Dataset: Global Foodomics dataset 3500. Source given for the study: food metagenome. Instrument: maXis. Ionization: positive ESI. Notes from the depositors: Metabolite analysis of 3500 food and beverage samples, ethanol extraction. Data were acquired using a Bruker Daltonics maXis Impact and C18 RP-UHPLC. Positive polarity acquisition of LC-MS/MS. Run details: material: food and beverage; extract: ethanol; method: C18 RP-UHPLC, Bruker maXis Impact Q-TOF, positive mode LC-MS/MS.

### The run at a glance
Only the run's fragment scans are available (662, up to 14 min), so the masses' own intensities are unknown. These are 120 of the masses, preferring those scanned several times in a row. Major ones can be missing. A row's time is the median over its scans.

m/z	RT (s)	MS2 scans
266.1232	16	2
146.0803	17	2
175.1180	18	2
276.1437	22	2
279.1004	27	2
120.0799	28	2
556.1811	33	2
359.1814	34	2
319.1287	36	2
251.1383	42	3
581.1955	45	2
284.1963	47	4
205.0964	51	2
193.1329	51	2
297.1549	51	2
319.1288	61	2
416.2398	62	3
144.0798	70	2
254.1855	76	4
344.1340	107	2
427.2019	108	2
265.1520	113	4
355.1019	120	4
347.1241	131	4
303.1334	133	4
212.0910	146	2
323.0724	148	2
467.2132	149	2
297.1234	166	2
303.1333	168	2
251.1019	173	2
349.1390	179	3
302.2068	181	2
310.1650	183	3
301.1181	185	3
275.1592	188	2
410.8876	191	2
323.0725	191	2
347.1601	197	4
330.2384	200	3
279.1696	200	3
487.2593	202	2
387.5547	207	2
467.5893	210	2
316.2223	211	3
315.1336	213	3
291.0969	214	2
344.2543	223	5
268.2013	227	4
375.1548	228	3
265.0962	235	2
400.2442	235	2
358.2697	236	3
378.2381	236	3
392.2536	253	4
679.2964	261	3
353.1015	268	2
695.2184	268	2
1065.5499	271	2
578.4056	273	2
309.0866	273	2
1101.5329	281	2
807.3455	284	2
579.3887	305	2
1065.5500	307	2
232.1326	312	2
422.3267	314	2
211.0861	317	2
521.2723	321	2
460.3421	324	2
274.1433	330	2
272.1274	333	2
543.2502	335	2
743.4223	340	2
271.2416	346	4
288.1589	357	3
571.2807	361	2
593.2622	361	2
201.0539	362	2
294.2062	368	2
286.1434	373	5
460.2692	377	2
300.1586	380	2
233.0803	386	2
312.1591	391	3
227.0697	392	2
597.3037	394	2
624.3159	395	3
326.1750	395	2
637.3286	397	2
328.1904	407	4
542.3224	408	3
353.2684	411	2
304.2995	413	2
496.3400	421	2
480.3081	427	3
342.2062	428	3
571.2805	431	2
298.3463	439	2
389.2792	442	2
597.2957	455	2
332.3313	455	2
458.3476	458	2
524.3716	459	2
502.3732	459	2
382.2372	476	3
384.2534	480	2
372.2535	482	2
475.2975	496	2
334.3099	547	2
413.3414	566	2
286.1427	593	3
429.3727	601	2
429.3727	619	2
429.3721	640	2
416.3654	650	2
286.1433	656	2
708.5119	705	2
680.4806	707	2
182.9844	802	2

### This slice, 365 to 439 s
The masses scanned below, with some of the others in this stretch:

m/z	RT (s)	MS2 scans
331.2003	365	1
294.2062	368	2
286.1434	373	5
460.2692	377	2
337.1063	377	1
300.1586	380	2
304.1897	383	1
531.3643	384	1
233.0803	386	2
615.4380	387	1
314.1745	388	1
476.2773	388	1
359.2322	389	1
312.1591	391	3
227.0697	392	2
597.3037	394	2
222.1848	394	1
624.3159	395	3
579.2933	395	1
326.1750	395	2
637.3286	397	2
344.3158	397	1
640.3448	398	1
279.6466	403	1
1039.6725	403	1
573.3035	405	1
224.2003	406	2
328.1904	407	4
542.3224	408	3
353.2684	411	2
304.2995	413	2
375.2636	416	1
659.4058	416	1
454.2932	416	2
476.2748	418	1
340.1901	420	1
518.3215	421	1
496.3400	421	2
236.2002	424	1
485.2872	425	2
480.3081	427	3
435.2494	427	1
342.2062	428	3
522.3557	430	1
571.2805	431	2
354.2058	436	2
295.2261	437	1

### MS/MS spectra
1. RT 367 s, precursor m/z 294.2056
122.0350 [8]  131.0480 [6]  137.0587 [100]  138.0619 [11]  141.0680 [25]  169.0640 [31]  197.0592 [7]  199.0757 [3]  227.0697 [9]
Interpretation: The ion is C17H28NO3+. Estimated probability 0.99.
Fragment ions:
- 131.0480: C9H7O+
- 137.0587: C8H9O2+
- 141.0680: C11H9+

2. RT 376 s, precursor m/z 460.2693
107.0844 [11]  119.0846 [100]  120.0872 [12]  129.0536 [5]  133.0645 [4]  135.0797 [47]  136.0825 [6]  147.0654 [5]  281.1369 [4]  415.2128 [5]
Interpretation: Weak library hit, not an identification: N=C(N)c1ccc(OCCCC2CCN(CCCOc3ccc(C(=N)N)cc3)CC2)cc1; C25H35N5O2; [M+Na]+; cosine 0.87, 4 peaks. Formula: undetermined. By mass alone: 119.0846 C9H11+, 107.0844 C8H11+.

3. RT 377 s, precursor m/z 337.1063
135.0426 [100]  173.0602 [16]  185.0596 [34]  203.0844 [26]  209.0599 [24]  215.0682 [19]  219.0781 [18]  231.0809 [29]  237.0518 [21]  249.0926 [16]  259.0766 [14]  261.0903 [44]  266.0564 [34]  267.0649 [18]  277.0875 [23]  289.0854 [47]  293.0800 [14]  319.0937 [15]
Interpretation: [M+H-H2O]+, C20H18O6, c1cc2c(cc1C1OCC3C(c4ccc5c(c4)OCO5)OCC13)OCO2, Sesamin [level 2].
Fragment ions:
- 135.0426: C8H7O2+
- 185.0596: C12H9O2+
- 203.0844: C16H11+
- 215.0682: C13H11O3+
- 219.0781: C16H11O+
- 237.0518: C15H9O3+
- 261.0903: C18H13O2+
- 266.0564: C16H10O4+•
- 267.0649: C16H11O4+
- 289.0854: C19H13O3+
- 293.0800: C18H13O4+
- 319.0937: C20H15O4+

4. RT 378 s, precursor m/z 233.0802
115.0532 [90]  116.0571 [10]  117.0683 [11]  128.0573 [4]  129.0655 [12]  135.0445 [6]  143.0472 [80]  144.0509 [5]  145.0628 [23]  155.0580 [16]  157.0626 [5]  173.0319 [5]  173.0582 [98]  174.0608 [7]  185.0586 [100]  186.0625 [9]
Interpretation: The ion is C13H13O4+. A better scan would help confirm this. Estimated probability 0.97.
Fragment ions:
- 115.0532: C9H7+
- 117.0683: C9H9+
- 173.0582: C11H9O2+
- 185.0586: C12H9O2+
Ranked candidates for C13H12O4 [M+H]+:
- methyl (2E,4E)-5-(1,3-benzodioxol-5-yl)penta-2,4-dienoate, COC(=O)C=CC=Cc1ccc2c(c1)OCO2 0.05
- O=C1CC2Cc3cc4c(cc3CC2O1)OCO4 0.04
- 5-(1,3-benzodioxol-5-yl)-3-methylpenta-2,4-dienoic acid, CC(C=Cc1ccc2c(c1)OCO2)=CC(=O)O 0.03
- none of these 0.88

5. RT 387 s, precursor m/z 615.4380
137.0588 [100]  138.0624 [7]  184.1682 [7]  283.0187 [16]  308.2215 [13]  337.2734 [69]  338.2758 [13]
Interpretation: The ion is C36H59N2O6+. Estimated probability 1.00. Likely class: Phenols.
Fragment ions:
- 137.0588: C8H9O2+
- 184.1682: C11H22NO+
- 308.2215: C18H30NO3+
- 337.2734: C21H37O3+

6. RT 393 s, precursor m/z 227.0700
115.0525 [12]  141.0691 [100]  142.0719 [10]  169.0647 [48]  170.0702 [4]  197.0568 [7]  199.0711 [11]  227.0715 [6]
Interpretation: The ion is C14H11O3+. Estimated probability 0.99.
Fragment ions:
- 115.0525: C9H7+
- 141.0691: C11H9+
- 169.0647: C12H9O+
- 227.0715: precursor
Ranked candidates:
- O=C1C=CCC(C=Cc2ccc3c(c2)OCO3)O1 as [M+H-H2O]+ 0.10
- 3-(1,3-benzodioxol-5-yl)benzaldehyde, O=Cc1cccc(-c2ccc3c(c2)OCO3)c1 as [M+H]+ 0.06
- 6-phenyl-1,3-benzodioxole-5-carbaldehyde, O=Cc1cc2c(cc1-c1ccccc1)OCO2 as [M+H]+ 0.05
- 4-(1,3-benzodioxol-5-yl)benzaldehyde, O=Cc1ccc(-c2ccc3c(c2)OCO3)cc1 as [M+H]+ 0.04
- 7-(1,3-benzodioxol-5-yl)hepta-2,4,6-trienoic acid, O=C(O)C=CC=CC=Cc1ccc2c(c1)OCO2 as [M+H-H2O]+ 0.04
- none of these 0.71

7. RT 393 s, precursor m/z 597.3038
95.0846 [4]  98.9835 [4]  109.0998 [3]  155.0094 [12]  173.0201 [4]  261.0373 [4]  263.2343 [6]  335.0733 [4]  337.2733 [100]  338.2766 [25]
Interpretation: A weak lead: LPI 18:2, C27H49O12P, [M+H]+. Estimated probability 0.67.
Fragment ions:
- 98.9835: H4O4P+
- 155.0094: C3H8O5P+
- 261.0373: C13H9O6+
- 263.2343: C18H31O+
- 337.2733: C21H37O3+

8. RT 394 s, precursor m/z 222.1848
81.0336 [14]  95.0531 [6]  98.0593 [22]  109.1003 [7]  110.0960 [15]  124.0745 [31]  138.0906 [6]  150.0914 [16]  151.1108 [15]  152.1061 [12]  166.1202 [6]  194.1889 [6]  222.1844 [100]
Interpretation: The ion is C14H24NO+. Estimated probability 0.98. Likely class: Pyrrolidines.
Fragment ions:
- 81.0336: C5H5O+
- 98.0593: C5H8NO+
- 109.1003: C8H13+
- 110.0960: C7H12N+
- 124.0745: C7H10NO+
- 138.0906: C8H12NO+
- 150.0914: C9H12NO+
- 151.1108: C10H15O+
- 152.1061: C9H14NO+
- 194.1889: C13H24N+
- 222.1844: precursor

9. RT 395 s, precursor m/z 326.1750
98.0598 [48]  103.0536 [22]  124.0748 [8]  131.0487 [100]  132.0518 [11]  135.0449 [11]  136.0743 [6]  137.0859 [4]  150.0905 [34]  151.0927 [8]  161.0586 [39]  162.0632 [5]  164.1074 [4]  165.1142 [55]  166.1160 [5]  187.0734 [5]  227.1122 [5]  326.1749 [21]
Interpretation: [M+H]+ of C20H23NO3; best candidate, uncertain: O=C(C=CC=CCCC=Cc1ccc2c(c1)OCO2)N1CCCC1. Estimated probability 0.70.
Fragment ions:
- 98.0598: C5H8NO+
- 103.0536: C8H7+
- 124.0748: C7H10NO+
- 131.0487: C9H7O+
- 136.0743: C8H10NO+
- 150.0905: C9H12NO+
- 161.0586: C10H9O2+
- 165.1142: C10H15NO+•
- 187.0734: C12H11O2+
- 326.1749: precursor
Ranked candidates for C20H23NO3 [M+H]+:
- O=C(C=CC=CCCC=Cc1ccc2c(c1)OCO2)N1CCCC1 0.70
- none of these 0.30

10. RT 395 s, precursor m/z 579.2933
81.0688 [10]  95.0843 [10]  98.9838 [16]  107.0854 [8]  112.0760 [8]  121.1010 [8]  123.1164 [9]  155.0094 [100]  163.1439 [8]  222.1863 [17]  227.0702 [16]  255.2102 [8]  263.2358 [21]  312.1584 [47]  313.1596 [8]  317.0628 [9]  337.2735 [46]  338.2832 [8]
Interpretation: Best ion formula, uncertain: C27H48O11P+. Estimated probability 0.80.
Fragment ions:
- 81.0688: C6H9+
- 95.0843: C7H11+
- 98.9838: H4O4P+
- 107.0854: C8H11+
- 121.1010: C9H13+
- 123.1164: C9H15+
- 155.0094: C3H8O5P+
- 227.0702: C14H11O3+
- 255.2102: C19H27+
- 263.2358: C18H31O+
- 337.2735: C21H37O3+

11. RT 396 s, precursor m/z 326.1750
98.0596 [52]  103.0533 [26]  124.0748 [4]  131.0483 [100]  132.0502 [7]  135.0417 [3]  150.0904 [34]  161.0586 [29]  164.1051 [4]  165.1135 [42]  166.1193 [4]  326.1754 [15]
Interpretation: [M+H]+ of C20H23NO3, probably O=C(C=CC=CCCC=Cc1ccc2c(c1)OCO2)N1CCCC1. Estimated probability 0.70. Likely class: Benzodioxoles.
Fragment ions:
- 98.0596: C5H8NO+ from *C(=O)N1CCCC1
- 103.0533: C8H7+
- 131.0483: C9H7O+
- 150.0904: C9H12NO+ from *C=CC=CC(=O)N1CCCC1
- 161.0586: C10H9O2+ from *CC=Cc1ccc2c(c1)OCO2
- 164.1051: C10H14NO+ from *CC=CC=CC(=O)N1CCCC1
- 165.1135: C10H15NO+•
- 326.1754: precursor
Ranked candidates for C20H23NO3 [M+H]+:
- O=C(C=CC=CCCC=Cc1ccc2c(c1)OCO2)N1CCCC1 0.70
- none of these 0.30

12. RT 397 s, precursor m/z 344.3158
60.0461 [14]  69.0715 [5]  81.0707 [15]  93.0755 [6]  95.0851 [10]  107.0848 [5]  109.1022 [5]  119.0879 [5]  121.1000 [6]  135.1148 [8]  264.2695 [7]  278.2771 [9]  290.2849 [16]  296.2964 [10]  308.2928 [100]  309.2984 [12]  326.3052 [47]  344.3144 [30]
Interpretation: The ion is C20H42NO3+. This ion alone may not settle the call. Estimated probability 0.93.
Fragment ions:
- 95.0851: C7H11+
- 107.0848: C8H11+
- 121.1000: C9H13+
- 308.2928: C20H38NO+
- 326.3052: C20H40NO2+
- 344.3144: precursor

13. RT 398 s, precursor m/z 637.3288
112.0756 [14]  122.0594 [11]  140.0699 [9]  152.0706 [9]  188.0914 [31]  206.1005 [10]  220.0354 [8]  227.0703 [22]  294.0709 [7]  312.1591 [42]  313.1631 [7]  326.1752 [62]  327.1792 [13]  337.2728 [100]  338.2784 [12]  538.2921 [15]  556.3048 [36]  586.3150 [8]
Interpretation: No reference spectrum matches. Formula: undetermined. By mass alone: 152.0706 C8H10NO2+, 112.0756 C6H10NO+.

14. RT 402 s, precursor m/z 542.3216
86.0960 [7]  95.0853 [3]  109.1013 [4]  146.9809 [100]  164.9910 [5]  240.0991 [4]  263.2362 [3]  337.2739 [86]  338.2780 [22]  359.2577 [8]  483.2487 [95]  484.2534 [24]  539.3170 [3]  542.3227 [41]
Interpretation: Likely formula C26H50NO7P ([M+Na]+, ion C26H50NNaO7P+). Estimated probability 1.00.
Fragment ions:
- 86.0960: C5H12N+
- 109.1013: C8H13+
- 146.9809: C2H5NaO4P+
- 164.9910: C2H7NaO5P+
- 359.2577: C23H35O3+
- 542.3227: precursor

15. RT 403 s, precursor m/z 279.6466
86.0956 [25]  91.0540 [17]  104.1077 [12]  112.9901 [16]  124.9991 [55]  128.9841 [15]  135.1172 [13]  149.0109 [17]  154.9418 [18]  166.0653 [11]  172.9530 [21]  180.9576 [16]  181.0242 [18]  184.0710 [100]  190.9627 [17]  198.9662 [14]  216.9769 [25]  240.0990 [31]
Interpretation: Reads as inorganic or metal-containing ion. A better scan would help confirm this. Estimated probability 0.69.

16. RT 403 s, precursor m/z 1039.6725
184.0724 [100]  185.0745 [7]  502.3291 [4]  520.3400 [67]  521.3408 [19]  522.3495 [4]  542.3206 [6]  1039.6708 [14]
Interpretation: Comes out with scan 14, and the two masses fit one molecule, C26H50NO7P, as [M+Na]+ there and [2M+H]+ here. That would make the ion C52H101N2O14P2+.
Fragment ions:
- 184.0724: C5H15NO4P+
- 1039.6708: precursor

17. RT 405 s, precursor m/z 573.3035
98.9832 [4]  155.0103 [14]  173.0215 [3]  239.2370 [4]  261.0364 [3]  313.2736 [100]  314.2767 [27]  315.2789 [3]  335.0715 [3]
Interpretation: Probably LPI 16:0, C25H49O12P, as [M+H]+. Estimated probability 0.90.
Fragment ions:
- 155.0103: C3H8O5P+
- 239.2370: C16H31O+
- 313.2736: C19H37O3+

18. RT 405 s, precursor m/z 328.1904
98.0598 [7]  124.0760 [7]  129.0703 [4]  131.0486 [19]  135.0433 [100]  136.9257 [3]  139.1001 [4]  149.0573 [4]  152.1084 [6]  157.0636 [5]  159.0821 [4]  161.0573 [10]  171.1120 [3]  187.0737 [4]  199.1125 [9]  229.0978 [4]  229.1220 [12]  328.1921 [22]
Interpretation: The ion is C20H26NO3+. Estimated probability 0.98. Likely class: Benzodioxoles. A better scan would help confirm this.
Fragment ions:
- 98.0598: C5H8NO+
- 131.0486: C9H7O+
- 135.0433: C8H7O2+
- 157.0636: C11H9O+
- 187.0737: C12H11O2+
- 229.1220: C15H17O2+
- 328.1921: precursor

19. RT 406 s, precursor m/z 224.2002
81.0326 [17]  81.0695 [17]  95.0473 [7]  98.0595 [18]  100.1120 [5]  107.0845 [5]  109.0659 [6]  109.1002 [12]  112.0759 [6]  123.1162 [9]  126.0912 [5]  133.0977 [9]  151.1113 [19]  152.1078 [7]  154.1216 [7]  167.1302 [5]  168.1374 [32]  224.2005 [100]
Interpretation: Probably FA 10:2 amide of isobutylamine, C14H25NO, as [M+H]+. Estimated probability 0.76.
Fragment ions:
- 81.0326: C5H5O+
- 81.0695: C6H9+
- 98.0595: C5H8NO+
- 100.1120: C6H14N+
- 107.0845: C8H11+
- 109.1002: C8H13+
- 112.0759: C6H10NO+
- 123.1162: C9H15+
- 126.0912: C7H12NO+
- 151.1113: C10H15O+
- 154.1216: C9H16NO+
- 168.1374: C10H18NO+
- 224.2005: precursor

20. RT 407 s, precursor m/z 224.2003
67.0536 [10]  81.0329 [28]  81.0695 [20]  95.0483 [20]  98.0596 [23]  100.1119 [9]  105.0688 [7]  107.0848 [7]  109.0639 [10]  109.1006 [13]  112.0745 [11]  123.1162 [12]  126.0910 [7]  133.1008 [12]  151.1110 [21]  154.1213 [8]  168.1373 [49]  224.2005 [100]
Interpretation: Probably FA 10:2 amide of isobutylamine, C14H25NO, as [M+H]+. Estimated probability 0.77.
Fragment ions:
- 67.0536: C5H7+
- 81.0329: C5H5O+
- 81.0695: C6H9+
- 95.0483: C6H7O+
- 98.0596: C5H8NO+
- 100.1119: C6H14N+
- 105.0688: C8H9+
- 107.0848: C8H11+
- 109.0639: C7H9O+
- 109.1006: C8H13+
- 112.0745: C6H10NO+
- 123.1162: C9H15+
- 126.0910: C7H12NO+
- 151.1110: C10H15O+
- 154.1213: C9H16NO+
- 168.1373: C10H18NO+
- 224.2005: precursor

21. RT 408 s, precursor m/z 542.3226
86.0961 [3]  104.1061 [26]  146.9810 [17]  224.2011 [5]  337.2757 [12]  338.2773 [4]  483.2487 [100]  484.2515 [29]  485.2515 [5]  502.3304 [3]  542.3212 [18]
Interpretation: The ion is C26H50NNaO7P+.

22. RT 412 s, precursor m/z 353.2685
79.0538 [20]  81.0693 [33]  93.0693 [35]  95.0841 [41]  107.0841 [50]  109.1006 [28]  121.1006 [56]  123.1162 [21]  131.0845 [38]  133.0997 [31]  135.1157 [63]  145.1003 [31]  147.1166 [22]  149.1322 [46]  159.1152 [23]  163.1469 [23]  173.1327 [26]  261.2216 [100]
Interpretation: The ion is C21H37O4+. Estimated probability 1.00.
Fragment ions:
- 79.0538: C6H7+
- 81.0693: C6H9+
- 93.0693: C7H9+
- 95.0841: C7H11+
- 107.0841: C8H11+
- 109.1006: C8H13+
- 121.1006: C9H13+
- 123.1162: C9H15+
- 131.0845: C10H11+
- 133.0997: C10H13+
- 135.1157: C10H15+
- 145.1003: C11H13+
- 147.1166: C11H15+
- 149.1322: C11H17+
- 159.1152: C12H15+
- 163.1469: C12H19+

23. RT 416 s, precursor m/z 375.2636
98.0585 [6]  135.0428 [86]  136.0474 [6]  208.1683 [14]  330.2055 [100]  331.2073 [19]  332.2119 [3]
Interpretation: Likely formula C22H34N2O3 ([M+H]+, ion C22H35N2O3+). Estimated probability 0.77.
Fragment ions:
- 98.0585: C5H8NO+
- 135.0428: C8H7O2+
- 208.1683: C13H22NO+
- 330.2055: C20H28NO3+

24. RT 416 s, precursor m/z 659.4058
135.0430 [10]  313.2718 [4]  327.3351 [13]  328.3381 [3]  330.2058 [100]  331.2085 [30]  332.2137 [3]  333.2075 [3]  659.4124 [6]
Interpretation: The ion is C40H55N2O6+. Estimated probability 0.94.
Fragment ions:
- 135.0430: C8H7O2+
- 327.3351: C20H43N2O+
- 330.2058: C20H28NO3+

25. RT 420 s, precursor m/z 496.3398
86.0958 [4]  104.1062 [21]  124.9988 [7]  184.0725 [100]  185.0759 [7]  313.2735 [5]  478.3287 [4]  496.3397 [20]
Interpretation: Lipid: LPC 16:0 (C24H50NO7P, [M+H]+).
Fragment ions:
- 86.0958: C5H12N+
- 104.1062: C5H14NO+
- 124.9988: C2H6O4P+
- 184.0725: C5H15NO4P+
- 313.2735: C19H37O3+
- 478.3287: C24H49NO6P+
- 496.3397: precursor

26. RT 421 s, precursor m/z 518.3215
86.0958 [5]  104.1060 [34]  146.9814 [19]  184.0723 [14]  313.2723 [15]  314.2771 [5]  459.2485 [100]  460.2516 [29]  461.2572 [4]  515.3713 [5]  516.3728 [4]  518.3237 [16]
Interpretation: Comes out with scan 25, and the two masses fit one molecule, C24H50NO7P, as [M+H]+ there and [M+Na]+ here. That would make the ion C24H50NNaO7P+.

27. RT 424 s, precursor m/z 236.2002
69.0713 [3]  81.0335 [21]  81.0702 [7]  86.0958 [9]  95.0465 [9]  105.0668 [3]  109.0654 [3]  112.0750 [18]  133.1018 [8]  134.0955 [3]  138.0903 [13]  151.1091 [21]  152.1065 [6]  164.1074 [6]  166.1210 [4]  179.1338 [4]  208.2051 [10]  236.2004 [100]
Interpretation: Probably FA 10:2 amide of piperidine, C15H25NO, as [M+H]+. Estimated probability 0.76.
Fragment ions:
- 81.0335: C5H5O+
- 81.0702: C6H9+
- 86.0958: C5H12N+
- 112.0750: C6H10NO+
- 134.0955: C9H12N+
- 138.0903: C8H12NO+
- 152.1065: C9H14NO+
- 166.1210: C10H16NO+
- 208.2051: C14H26N+
- 236.2004: precursor

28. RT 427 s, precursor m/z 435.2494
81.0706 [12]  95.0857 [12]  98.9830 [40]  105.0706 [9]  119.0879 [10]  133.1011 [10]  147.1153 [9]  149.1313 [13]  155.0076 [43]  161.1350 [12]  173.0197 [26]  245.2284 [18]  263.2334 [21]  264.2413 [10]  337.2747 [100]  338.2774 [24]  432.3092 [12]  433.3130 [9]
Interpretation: Best ion formula, uncertain: C21H40O7P+. This ion alone may not settle the call.

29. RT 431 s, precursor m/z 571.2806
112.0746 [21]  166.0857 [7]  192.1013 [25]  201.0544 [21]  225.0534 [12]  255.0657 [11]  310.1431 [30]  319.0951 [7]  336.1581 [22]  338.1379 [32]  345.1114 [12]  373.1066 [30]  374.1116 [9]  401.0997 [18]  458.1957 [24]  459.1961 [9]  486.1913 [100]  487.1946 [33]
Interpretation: The ion is C34H39N2O6+. Estimated probability 0.98.
Fragment ions:
- 112.0746: C6H10NO+
- 166.0857: C9H12NO2+
- 192.1013: C11H14NO2+
- 201.0544: C12H9O3+
- 225.0534: C14H9O3+
- 310.1431: C19H20NO3+
- 319.0951: C20H15O4+
- 336.1581: C21H22NO3+
- 338.1379: C20H20NO4+
- 345.1114: C22H17O4+
- 373.1066: C23H17O5+
- 401.0997: C24H17O6+

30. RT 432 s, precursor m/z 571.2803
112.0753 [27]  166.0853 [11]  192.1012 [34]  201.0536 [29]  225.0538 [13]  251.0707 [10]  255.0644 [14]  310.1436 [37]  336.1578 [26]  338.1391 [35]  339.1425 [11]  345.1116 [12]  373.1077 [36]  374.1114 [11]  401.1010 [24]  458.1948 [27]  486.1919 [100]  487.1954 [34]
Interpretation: The ion is C34H39N2O6+. Estimated probability 0.98.
Fragment ions:
- 112.0753: C6H10NO+
- 166.0853: C9H12NO2+
- 192.1012: C11H14NO2+
- 201.0536: C12H9O3+
- 225.0538: C14H9O3+
- 255.0644: C15H11O4+
- 310.1436: C19H20NO3+
- 336.1578: C21H22NO3+
- 338.1391: C23H18N2O+•
- 345.1116: C22H17O4+
- 401.1010: C24H17O6+
- 458.1948: C28H28NO5+

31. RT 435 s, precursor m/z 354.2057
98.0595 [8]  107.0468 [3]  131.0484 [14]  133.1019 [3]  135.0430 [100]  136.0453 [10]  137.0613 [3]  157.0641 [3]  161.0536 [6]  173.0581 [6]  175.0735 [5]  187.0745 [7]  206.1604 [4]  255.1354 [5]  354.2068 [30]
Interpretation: The ion is C22H28NO3+. Estimated probability 1.00.
Fragment ions:
- 98.0595: C5H8NO+
- 131.0484: C9H7O+
- 135.0430: C8H7O2+
- 173.0581: C11H9O2+
- 175.0735: C11H11O2+
- 187.0745: C12H11O2+
- 255.1354: C17H19O2+
- 354.2068: precursor

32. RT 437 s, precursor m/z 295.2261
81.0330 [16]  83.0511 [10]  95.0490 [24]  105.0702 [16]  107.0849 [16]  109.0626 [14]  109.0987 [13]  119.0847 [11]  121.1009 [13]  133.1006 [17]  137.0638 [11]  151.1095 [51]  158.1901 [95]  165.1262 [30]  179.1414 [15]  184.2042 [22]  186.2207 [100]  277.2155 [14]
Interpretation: The ion is C18H31O3+. A better scan would help confirm this. Some main peaks are unassigned, so the spectrum may be mixed.

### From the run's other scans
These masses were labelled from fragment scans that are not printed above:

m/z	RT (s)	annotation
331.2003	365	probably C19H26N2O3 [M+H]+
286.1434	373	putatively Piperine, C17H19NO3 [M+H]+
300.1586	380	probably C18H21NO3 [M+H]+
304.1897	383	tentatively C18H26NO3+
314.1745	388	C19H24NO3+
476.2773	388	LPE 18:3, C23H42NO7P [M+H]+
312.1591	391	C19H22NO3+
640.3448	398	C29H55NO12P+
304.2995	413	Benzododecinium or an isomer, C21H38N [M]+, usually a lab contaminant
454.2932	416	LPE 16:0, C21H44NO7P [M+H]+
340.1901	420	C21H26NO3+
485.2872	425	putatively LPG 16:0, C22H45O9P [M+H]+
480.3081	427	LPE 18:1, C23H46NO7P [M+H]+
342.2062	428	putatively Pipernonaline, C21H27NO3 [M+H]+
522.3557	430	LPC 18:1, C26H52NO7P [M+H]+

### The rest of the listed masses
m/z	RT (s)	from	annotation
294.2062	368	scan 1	C17H28NO3+
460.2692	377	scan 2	unlabelled
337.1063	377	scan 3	putatively Sesamin, C20H18O6 [M+H-H2O]+
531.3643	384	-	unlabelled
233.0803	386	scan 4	probably C13H13O4+
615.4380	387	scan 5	C36H59N2O6+
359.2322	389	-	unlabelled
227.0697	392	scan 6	C14H11O3+
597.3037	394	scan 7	tentatively LPI 18:2, C27H49O12P [M+H]+
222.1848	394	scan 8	C14H24NO+
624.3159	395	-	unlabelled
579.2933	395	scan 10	tentatively C27H48O11P+
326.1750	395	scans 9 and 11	likely O=C(C=CC=CCCC=Cc1ccc2c(c1)OCO2)N1CCCC1, C20H23NO3 [M+H]+
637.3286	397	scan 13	unlabelled
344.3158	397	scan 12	probably C20H42NO3+
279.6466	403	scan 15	probably an inorganic or metal-containing ion
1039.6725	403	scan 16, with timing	probably [2M+H]+ of the molecule that gives 542.3224 (C26H50NO7P)
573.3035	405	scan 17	likely LPI 16:0, C25H49O12P [M+H]+
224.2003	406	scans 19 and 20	likely FA 10:2 amide of isobutylamine, C14H25NO [M+H]+
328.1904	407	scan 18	probably C20H26NO3+
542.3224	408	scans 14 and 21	probably C26H50NO7P [M+Na]+
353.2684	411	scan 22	C21H37O4+
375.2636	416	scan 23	probably C22H34N2O3 [M+H]+
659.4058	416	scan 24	C40H55N2O6+
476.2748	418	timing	probably [M+Na]+ of the molecule that gives 454.2932 (LPE 16:0)
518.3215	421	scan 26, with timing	probably [M+Na]+ of the molecule that gives 496.3400 (LPC 16:0)
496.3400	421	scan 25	LPC 16:0, C24H50NO7P [M+H]+
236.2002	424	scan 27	likely FA 10:2 amide of piperidine, C15H25NO [M+H]+
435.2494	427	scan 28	tentatively C21H40O7P+
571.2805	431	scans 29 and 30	C34H39N2O6+
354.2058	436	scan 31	C22H28NO3+
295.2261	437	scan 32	probably C18H31O3+ (the spectrum may be mixed)

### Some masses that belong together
- At 408 s, 2 masses probably come from one molecule, C26H50NO7P: 542.3224 [M+Na]+ and 1039.6725 [2M+H]+.
- At 416 s, 2 masses probably come from one molecule, LPE 16:0 (C21H44NO7P): 454.2932 [M+H]+ and 476.2748 [M+Na]+.
- At 421 s, 2 masses probably come from one molecule, LPC 16:0 (C24H50NO7P): 496.3400 [M+H]+ and 518.3215 [M+Na]+.